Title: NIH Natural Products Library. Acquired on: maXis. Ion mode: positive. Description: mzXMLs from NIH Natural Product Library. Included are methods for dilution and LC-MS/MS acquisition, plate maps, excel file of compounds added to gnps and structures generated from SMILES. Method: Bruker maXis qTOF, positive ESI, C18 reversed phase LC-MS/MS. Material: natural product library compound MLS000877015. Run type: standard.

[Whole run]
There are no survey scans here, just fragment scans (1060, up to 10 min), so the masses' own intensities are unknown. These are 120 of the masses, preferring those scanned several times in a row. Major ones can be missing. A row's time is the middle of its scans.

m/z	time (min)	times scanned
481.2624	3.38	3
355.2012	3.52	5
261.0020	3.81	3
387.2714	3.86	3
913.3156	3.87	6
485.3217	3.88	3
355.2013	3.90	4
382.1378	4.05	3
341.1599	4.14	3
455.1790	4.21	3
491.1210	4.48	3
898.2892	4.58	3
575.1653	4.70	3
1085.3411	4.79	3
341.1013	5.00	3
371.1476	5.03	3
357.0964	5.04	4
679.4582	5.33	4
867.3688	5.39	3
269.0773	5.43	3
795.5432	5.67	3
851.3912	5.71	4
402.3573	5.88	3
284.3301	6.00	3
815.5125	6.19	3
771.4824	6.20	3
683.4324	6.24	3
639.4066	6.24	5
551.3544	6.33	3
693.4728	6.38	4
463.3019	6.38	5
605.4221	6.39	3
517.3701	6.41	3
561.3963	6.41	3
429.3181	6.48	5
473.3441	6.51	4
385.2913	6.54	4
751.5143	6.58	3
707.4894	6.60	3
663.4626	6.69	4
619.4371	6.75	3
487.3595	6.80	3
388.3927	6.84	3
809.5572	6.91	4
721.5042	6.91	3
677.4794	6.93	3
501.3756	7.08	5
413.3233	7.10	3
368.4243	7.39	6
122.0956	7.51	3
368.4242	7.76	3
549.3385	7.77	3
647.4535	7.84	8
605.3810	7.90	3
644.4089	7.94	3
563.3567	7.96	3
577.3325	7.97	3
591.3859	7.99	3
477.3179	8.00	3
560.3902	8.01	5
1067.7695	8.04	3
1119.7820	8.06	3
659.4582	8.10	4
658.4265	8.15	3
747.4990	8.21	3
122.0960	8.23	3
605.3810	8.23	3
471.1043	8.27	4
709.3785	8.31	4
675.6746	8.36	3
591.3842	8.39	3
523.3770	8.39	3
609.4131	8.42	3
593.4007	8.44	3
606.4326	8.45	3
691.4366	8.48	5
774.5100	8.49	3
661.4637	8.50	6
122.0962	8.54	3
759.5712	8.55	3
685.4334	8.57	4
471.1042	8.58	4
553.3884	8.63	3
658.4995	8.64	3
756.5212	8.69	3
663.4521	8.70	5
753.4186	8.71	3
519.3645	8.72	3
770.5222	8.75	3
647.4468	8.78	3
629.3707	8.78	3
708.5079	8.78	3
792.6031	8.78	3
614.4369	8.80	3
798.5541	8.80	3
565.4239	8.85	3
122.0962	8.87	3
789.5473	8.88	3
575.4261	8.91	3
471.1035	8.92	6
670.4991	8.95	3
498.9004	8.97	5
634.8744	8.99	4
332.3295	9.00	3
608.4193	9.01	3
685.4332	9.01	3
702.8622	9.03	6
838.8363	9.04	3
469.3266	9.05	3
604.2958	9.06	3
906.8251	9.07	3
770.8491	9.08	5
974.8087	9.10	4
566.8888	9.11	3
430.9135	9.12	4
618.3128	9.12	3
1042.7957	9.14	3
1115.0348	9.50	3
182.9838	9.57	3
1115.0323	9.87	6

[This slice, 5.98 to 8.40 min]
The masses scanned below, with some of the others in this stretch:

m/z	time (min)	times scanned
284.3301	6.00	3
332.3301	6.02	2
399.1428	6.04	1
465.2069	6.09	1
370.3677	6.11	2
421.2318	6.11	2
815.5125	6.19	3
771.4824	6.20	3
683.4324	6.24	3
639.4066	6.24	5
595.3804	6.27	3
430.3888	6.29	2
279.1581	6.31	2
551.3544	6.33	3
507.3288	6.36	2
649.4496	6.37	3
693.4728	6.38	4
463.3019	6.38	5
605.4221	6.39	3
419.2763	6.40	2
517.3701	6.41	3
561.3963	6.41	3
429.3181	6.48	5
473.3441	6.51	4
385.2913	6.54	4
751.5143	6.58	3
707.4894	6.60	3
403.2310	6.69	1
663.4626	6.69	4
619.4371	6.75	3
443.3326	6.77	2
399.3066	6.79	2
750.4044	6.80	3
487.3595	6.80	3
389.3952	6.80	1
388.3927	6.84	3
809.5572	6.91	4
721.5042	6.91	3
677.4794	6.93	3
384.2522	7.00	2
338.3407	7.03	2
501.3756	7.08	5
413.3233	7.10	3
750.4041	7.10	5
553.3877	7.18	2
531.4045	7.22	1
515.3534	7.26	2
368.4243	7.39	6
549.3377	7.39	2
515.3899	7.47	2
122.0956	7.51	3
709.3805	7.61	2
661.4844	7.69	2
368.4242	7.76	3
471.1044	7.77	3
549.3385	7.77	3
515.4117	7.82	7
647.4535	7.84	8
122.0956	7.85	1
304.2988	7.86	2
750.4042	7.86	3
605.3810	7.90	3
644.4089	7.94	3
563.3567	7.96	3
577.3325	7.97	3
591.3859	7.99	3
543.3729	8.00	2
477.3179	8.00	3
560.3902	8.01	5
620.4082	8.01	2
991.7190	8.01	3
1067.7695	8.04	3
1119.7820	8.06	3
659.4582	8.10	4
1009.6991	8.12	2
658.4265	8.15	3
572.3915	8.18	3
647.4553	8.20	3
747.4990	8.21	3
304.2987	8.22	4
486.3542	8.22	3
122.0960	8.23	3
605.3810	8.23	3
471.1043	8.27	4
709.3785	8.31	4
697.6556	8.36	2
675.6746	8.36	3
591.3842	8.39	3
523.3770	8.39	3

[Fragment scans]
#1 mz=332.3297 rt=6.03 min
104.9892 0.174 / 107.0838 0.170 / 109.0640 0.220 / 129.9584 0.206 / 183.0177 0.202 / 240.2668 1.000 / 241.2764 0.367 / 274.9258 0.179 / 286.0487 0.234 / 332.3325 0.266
[M]+ of C23H42N: Benzyl-dimethyl-tetradecylammonium, CCCCCCCCCCCCCC[N+](C)(C)Cc1ccccc1, or an isomer much like it. Some main peaks are unassigned, so the spectrum may be mixed.

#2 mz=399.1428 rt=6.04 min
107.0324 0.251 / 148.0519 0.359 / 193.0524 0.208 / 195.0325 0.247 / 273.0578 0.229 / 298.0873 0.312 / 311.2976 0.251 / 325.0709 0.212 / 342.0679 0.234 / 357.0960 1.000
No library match. Formula: undetermined. Losses from the precursor: C3H6 to 357.0960. By mass alone: 107.0324 C3H7O4+.

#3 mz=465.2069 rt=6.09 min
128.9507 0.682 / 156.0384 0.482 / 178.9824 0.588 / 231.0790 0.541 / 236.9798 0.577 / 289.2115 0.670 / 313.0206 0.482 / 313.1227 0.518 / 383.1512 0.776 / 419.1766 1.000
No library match. Formula: undetermined.

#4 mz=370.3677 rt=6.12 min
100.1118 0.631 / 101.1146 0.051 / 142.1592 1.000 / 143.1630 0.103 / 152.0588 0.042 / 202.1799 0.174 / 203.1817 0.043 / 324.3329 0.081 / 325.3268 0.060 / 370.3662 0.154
Best ion formula, uncertain: C23H48NO2+. This scan alone may not settle the call. Confidence 0.82.
Peaks:
370.3662 C23H48NO2+ (precursor)
202.1799 C11H24NO2+ (C12H24 lost)
142.1592 C9H20N+
100.1118 C6H14N+

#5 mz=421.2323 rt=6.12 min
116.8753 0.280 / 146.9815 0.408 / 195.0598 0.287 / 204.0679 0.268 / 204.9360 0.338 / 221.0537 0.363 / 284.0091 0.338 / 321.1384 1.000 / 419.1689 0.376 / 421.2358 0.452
Best ion formula, uncertain: C18H39NaO7P+. Some main peaks are unassigned, so the spectrum may be mixed.

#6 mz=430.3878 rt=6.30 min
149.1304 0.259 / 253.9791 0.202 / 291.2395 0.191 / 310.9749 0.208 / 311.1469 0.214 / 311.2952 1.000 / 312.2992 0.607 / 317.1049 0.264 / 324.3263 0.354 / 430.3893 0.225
Best ion formula, uncertain: C25H52NO4+. This scan alone may not settle the call. Some main peaks are unassigned, so the spectrum may be mixed.

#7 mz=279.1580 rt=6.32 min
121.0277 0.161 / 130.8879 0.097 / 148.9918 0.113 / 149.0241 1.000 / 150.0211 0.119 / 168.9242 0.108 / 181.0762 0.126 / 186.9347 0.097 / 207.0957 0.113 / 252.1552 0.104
Ion C16H23O4+, likely [M+H]+ of C16H22O4; structure open. Confidence 0.89. Class: Benzene and substituted derivatives.
Candidates for C16H22O4 [M+H]+, with the chance of each:
Diisobutyl phthalate, CC(C)COC(=O)c1ccccc1C(=O)OCC(C)C (0.09)
Dibutyl phthalate, CCCCOC(=O)c1ccccc1C(=O)OCCCC (0.06)
Octyl hydrogen phthalate, CCCCCCCCOC(=O)c1ccccc1C(=O)O (0.04)
Butyl isobutyl phthalate, CCCCOC(=O)c1ccccc1C(=O)OCC(C)C (0.03)
not listed (0.78)
Peaks:
149.0241 C8H5O3+ (C8H18O lost)
121.0277 C7H5O2+ (C9H18O2 lost)

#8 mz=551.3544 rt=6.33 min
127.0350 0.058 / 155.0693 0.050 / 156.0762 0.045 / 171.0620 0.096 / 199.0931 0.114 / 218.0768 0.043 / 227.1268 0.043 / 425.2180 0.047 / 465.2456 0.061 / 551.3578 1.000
Best ion formula, uncertain: C29H52NaO8+. Confidence 0.58.
Candidates for C29H52O8 [M+Na]+, with the chance of each:
CCCCCCCCCc1ccc(OCCOCCOCCOCCOCCOCCOCCO)cc1 (0.10)
CCCCCCCCCc1ccccc1OCCOCCOCCOCCOCCOCCOCCO (0.05)
not listed (0.85)
Peaks:
551.3578 C29H52NaO8+ (precursor)
465.2456 C23H38NaO8+ (C6H14 lost)
425.2180 C20H34NaO8+ (C9H18 lost)
199.0931 C8H16NaO4+
171.0620 C6H12NaO4+

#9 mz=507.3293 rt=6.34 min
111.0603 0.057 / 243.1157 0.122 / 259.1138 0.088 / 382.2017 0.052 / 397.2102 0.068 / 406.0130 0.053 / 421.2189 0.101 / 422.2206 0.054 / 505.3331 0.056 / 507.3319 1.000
Best ion formula, uncertain: C29H47O7+. This scan alone may not settle the call.

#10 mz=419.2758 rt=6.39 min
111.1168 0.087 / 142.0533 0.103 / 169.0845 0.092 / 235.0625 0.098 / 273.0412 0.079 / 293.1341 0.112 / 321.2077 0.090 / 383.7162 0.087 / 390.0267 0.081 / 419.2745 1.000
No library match. Formula: undetermined. By mass alone: 111.1168 C8H15+.

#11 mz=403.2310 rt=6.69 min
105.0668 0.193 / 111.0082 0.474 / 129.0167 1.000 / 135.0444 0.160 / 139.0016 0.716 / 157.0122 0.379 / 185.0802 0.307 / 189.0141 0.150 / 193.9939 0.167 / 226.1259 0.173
Best ion formula, uncertain: C20H35O8+. Confidence 0.69. Class: Carboxylic acids and derivatives.
Peaks:
185.0802 C9H13O4+
157.0122 C6H5O5+
135.0444 C8H7O2+
129.0167 C5H5O4+
111.0082 C5H3O3+

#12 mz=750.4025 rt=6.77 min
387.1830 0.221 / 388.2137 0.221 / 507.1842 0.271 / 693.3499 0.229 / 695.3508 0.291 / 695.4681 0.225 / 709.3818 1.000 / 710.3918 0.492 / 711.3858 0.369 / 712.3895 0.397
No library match. Tentative formulas, best first: C46H56NO8+ 0.08.

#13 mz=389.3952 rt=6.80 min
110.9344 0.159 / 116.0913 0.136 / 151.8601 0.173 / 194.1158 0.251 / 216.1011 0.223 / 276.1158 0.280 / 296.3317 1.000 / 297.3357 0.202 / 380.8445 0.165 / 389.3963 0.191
Best ion formula, uncertain: C27H50N+. The selected precursor is its M+1 isotope peak.

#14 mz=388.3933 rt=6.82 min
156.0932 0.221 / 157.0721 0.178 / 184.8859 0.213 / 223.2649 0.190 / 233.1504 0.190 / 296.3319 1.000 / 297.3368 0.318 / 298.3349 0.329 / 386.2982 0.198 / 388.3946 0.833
[M]+ of C27H50N; a weak lead is N-Benzyldimethylstearyl ammonium, CCCCCCCCCCCCCCCCCC[N+](C)(C)Cc1ccccc1 or something close to it.

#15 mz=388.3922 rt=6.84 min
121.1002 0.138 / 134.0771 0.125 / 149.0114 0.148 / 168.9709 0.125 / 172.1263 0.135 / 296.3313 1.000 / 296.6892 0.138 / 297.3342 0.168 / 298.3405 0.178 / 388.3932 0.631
Likely N-Benzyldimethylstearyl ammonium, CCCCCCCCCCCCCCCCCC[N+](C)(C)Cc1ccccc1 or a close isomer (C27H50N, [M]+).

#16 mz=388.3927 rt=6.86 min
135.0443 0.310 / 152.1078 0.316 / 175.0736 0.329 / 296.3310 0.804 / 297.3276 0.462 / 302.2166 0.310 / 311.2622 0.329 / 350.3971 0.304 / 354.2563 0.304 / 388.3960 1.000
[M]+ of C27H50N; a weak lead is N-Benzyldimethylstearyl ammonium, CCCCCCCCCCCCCCCCCC[N+](C)(C)Cc1ccccc1 or something close to it. Some main peaks are unassigned, so the spectrum may be mixed.

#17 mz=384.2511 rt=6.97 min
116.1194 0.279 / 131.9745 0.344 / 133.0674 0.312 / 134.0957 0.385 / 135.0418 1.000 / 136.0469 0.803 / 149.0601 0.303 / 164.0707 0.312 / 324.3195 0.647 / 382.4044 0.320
Best ion formula, uncertain: C24H34NO3+. Some main peaks are unassigned, so the spectrum may be mixed.

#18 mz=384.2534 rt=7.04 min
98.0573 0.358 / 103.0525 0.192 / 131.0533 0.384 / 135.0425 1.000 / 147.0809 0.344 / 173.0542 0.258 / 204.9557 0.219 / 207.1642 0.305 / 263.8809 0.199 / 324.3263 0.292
The ion is C24H34NO3+. Some main peaks are unassigned, so the spectrum may be mixed.

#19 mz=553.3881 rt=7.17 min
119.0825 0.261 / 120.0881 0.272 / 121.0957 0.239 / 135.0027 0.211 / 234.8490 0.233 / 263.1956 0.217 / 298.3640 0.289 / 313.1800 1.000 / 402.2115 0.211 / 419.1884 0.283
Best ion formula, uncertain: C33H54NaO5+. Another ion of the same compound would help confirm this.

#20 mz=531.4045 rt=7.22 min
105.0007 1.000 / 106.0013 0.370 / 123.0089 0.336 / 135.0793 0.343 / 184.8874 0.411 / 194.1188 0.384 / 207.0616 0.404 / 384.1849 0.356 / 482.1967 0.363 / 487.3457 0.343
Best ion formula, uncertain: C30H59O5S+. Some main peaks are unassigned, so the spectrum may be mixed.

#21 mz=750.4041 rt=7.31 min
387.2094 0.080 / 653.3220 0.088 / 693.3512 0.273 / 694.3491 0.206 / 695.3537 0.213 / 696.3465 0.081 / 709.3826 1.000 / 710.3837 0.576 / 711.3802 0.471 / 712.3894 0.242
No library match. Tentative formulas, best first: C39H60NO13+ 0.23. Losses from the precursor: C4H8 to 694.3491.

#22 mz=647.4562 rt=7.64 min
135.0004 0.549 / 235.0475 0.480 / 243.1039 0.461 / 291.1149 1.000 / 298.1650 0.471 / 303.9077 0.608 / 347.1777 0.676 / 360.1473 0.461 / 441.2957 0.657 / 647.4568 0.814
Best ion formula, uncertain: C42H64O3P+. This spectrum alone may not be enough to confirm it.

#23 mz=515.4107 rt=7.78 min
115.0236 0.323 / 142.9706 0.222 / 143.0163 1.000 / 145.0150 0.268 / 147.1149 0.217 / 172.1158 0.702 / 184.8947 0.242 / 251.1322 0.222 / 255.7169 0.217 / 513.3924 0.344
Best ion formula, uncertain: C30H59O4S+. Some main peaks are unassigned, so the spectrum may be mixed.

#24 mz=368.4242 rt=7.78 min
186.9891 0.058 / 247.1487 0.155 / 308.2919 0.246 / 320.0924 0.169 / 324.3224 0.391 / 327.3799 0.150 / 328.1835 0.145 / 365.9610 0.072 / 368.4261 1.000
Best ion formula, uncertain: C25H54N+. Some main peaks are unassigned, so the spectrum may be mixed.

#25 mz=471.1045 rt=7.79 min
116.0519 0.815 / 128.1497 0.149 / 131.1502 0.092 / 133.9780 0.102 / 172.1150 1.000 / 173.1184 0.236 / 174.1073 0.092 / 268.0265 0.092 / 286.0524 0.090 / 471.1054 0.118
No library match. Tentative formulas, best first: C19H23N2O10S+ 0.11.

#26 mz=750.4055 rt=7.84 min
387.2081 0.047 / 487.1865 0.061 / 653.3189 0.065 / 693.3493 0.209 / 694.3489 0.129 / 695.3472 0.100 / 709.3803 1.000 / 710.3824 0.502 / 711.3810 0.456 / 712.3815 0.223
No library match. Tentative formulas, best first: C39H60NO13+ 0.23. Losses from the precursor: C4H8 to 694.3489.

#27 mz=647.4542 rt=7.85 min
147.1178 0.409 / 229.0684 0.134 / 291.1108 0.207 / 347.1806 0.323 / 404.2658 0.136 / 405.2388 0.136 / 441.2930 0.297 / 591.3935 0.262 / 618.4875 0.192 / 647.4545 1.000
Best ion formula, uncertain: C42H64O3P+. This scan alone may not settle the call.

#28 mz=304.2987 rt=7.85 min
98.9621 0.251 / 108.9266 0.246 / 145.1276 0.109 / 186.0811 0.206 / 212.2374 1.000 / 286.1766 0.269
Best ion formula, uncertain: C21H38N+.

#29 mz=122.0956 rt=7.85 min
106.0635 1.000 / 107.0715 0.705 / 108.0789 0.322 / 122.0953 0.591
[M+H]+ of C8H11N; best candidate, uncertain: N,N-Dimethylaniline, CN(C)c1ccccc1. Confidence 0.59. Class: Pyridines and derivatives.
Candidates for C8H11N [M+H]+, with the chance of each:
N,N-Dimethylaniline, CN(C)c1ccccc1 (0.59)
2,4,6-Trimethylpyridine, Cc1cc(C)nc(C)c1 (0.05)
not listed (0.36)
Peaks:
122.0953 C8H12N+ (precursor)
106.0635 C7H8N+ (CH4 lost)

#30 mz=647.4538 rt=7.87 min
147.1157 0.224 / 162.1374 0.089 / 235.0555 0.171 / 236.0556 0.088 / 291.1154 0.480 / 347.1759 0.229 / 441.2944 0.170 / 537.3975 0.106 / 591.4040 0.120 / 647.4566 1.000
Best ion formula, uncertain: C42H64O3P+. This scan alone may not settle the call.

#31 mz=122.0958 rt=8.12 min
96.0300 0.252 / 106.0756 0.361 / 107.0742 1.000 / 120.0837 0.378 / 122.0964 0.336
Ion C8H12N+, likely [M+H]+ of C8H11N; structure open. Confidence 0.98.
Candidates for C8H11N [M+H]+, with the chance of each:
N,N-Dimethylaniline, CN(C)c1ccccc1 (0.43)
2,4,6-Trimethylpyridine, Cc1cc(C)nc(C)c1 (0.13)
1-ethenyl-3-methyl-2H-pyridine, C=CN1C=CC=C(C)C1 (0.05)
not listed (0.39)

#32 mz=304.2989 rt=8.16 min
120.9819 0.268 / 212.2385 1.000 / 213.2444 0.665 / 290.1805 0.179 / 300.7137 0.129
[M]+ of C21H38N: Benzododecinium, CCCCCCCCCCCC[N+](C)(C)Cc1ccccc1, or an isomer much like it. Confidence 0.94. Class: Benzene and substituted derivatives.
Peaks:
212.2385 C14H30N+ (C7H8 lost)

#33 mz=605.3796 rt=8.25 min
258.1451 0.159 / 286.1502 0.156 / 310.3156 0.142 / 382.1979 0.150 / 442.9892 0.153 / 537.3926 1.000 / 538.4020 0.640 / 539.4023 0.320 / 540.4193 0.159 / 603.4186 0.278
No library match. Formula: undetermined.

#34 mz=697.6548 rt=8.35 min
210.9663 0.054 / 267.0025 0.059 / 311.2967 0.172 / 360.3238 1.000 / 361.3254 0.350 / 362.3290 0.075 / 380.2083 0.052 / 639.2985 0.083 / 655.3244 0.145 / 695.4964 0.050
The ion is C44H86N2NaO2+. Another ion of the same compound would help confirm this. Confidence 0.94.
Peaks:
311.2967 C20H39O2+

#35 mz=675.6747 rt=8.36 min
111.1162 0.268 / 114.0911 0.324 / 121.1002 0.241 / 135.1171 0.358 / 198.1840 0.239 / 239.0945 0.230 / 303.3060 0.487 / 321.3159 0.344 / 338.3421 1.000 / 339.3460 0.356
The ion is C44H87N2O2+. Confidence 0.99. Class: Fatty Acyls.
Peaks:
338.3421 C22H44NO+
321.3159 C22H41O+
303.3060 C22H39+
198.1840 C12H24NO+
135.1171 C10H15+
121.1002 C9H13+
114.0911 C6H12NO+
111.1162 C8H15+

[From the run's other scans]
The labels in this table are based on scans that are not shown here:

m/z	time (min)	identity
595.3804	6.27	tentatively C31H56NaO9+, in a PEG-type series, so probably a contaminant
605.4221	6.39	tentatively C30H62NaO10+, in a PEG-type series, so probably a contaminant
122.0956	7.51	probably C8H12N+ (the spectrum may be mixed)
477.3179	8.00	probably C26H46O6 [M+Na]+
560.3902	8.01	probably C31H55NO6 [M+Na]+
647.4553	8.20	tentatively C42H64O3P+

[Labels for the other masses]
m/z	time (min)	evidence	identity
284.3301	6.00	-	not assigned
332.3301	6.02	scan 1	likely Benzyl-dimethyl-tetradecylammonium or an isomer, C23H42N [M]+ (the spectrum may be mixed), usually a lab contaminant
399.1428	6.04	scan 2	not assigned
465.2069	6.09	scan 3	not assigned
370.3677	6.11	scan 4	tentatively C23H48NO2+
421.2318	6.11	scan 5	tentatively C18H39NaO7P+ (the spectrum may be mixed)
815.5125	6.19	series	likely an ethoxylated polymer, in a series with steps of C2H4O
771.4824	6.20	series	likely an ethoxylated polymer, in a series with steps of C2H4O
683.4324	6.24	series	likely an ethoxylated polymer, in a series with steps of C2H4O
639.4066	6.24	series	likely an ethoxylated polymer, in a series with steps of C2H4O
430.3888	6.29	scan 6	tentatively C25H52NO4+ (the spectrum may be mixed)
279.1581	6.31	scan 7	probably C16H22O4 [M+H]+
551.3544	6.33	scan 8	tentatively C29H52NaO8+, in a PEG-type series, so probably a contaminant
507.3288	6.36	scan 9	tentatively C29H47O7+, in a PEG-type series, so probably a contaminant
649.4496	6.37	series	likely an ethoxylated polymer, in a series with steps of C2H4O
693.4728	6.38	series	likely an ethoxylated polymer, in a series with steps of C2H4O
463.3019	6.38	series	likely an ethoxylated polymer, in a series with steps of C2H4O
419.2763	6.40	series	likely an ethoxylated polymer, in a series with steps of C2H4O
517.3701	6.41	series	likely an ethoxylated polymer, in a series with steps of C2H4O
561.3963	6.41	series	likely an ethoxylated polymer, in a series with steps of C2H4O
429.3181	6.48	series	likely an ethoxylated polymer, in a series with steps of C2H4O
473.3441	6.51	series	likely an ethoxylated polymer, in a series with steps of C2H4O
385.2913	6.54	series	likely an ethoxylated polymer, in a series with steps of C2H4O
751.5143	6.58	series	likely an ethoxylated polymer, in a series with steps of C2H4O
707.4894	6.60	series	likely an ethoxylated polymer, in a series with steps of C2H4O
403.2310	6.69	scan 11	tentatively C20H35O8+
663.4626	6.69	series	likely an ethoxylated polymer, in a series with steps of C2H4O
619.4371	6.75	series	likely an ethoxylated polymer, in a series with steps of C2H4O
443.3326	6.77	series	likely an ethoxylated polymer, in a series with steps of C2H4O
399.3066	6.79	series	likely an ethoxylated polymer, in a series with steps of C2H4O
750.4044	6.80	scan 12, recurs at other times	not assigned (perhaps background, or a peak's tail)
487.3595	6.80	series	likely an ethoxylated polymer, in a series with steps of C2H4O
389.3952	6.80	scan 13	perhaps an isotope peak of C27H50N+
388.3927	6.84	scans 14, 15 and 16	likely N-Benzyldimethylstearyl ammonium or an isomer, C27H50N [M]+, usually a lab contaminant
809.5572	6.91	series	likely an ethoxylated polymer, in a series with steps of C2H4O
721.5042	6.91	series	likely an ethoxylated polymer, in a series with steps of C2H4O
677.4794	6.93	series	likely an ethoxylated polymer, in a series with steps of C2H4O
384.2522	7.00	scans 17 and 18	tentatively C24H34NO3+ (the spectrum may be mixed)
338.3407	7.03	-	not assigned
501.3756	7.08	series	likely an ethoxylated polymer, in a series with steps of C2H4O
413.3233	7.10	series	likely an ethoxylated polymer, in a series with steps of C2H4O
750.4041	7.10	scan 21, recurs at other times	not assigned (perhaps background, or a peak's tail)
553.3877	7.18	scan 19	tentatively C33H54NaO5+
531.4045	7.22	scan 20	tentatively C30H59O5S+ (the spectrum may be mixed)
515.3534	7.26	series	likely an ethoxylated polymer, in a series with steps of C2H4O
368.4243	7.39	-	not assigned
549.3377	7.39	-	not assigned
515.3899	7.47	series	likely an ethoxylated polymer, in a series with steps of C2H4O
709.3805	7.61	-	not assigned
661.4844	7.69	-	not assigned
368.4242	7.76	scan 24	tentatively C25H54N+ (the spectrum may be mixed)
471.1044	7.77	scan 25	not assigned
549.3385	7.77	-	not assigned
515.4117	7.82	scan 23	tentatively C30H59O4S+ (the spectrum may be mixed)
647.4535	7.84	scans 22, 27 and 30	tentatively C42H64O3P+
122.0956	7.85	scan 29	tentatively N,N-Dimethylaniline, C8H11N [M+H]+, usually a lab contaminant
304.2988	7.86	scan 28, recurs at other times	tentatively C21H38N+ (perhaps background, or a peak's tail)
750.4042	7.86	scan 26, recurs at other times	not assigned (perhaps background, or a peak's tail)
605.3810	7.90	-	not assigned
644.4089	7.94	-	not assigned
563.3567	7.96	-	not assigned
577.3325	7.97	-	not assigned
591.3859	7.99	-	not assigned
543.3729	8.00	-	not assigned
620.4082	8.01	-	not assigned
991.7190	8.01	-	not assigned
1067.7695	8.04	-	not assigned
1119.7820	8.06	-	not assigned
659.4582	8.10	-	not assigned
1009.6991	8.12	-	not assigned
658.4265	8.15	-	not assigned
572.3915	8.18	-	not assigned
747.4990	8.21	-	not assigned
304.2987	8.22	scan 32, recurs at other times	Benzododecinium or an isomer, C21H38N [M]+, usually a lab contaminant (perhaps background, or a peak's tail)
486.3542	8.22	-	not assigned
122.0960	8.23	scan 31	probably C8H11N [M+H]+
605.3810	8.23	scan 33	not assigned
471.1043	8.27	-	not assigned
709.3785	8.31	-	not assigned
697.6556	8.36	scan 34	probably C44H86N2NaO2+
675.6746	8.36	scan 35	C44H87N2O2+
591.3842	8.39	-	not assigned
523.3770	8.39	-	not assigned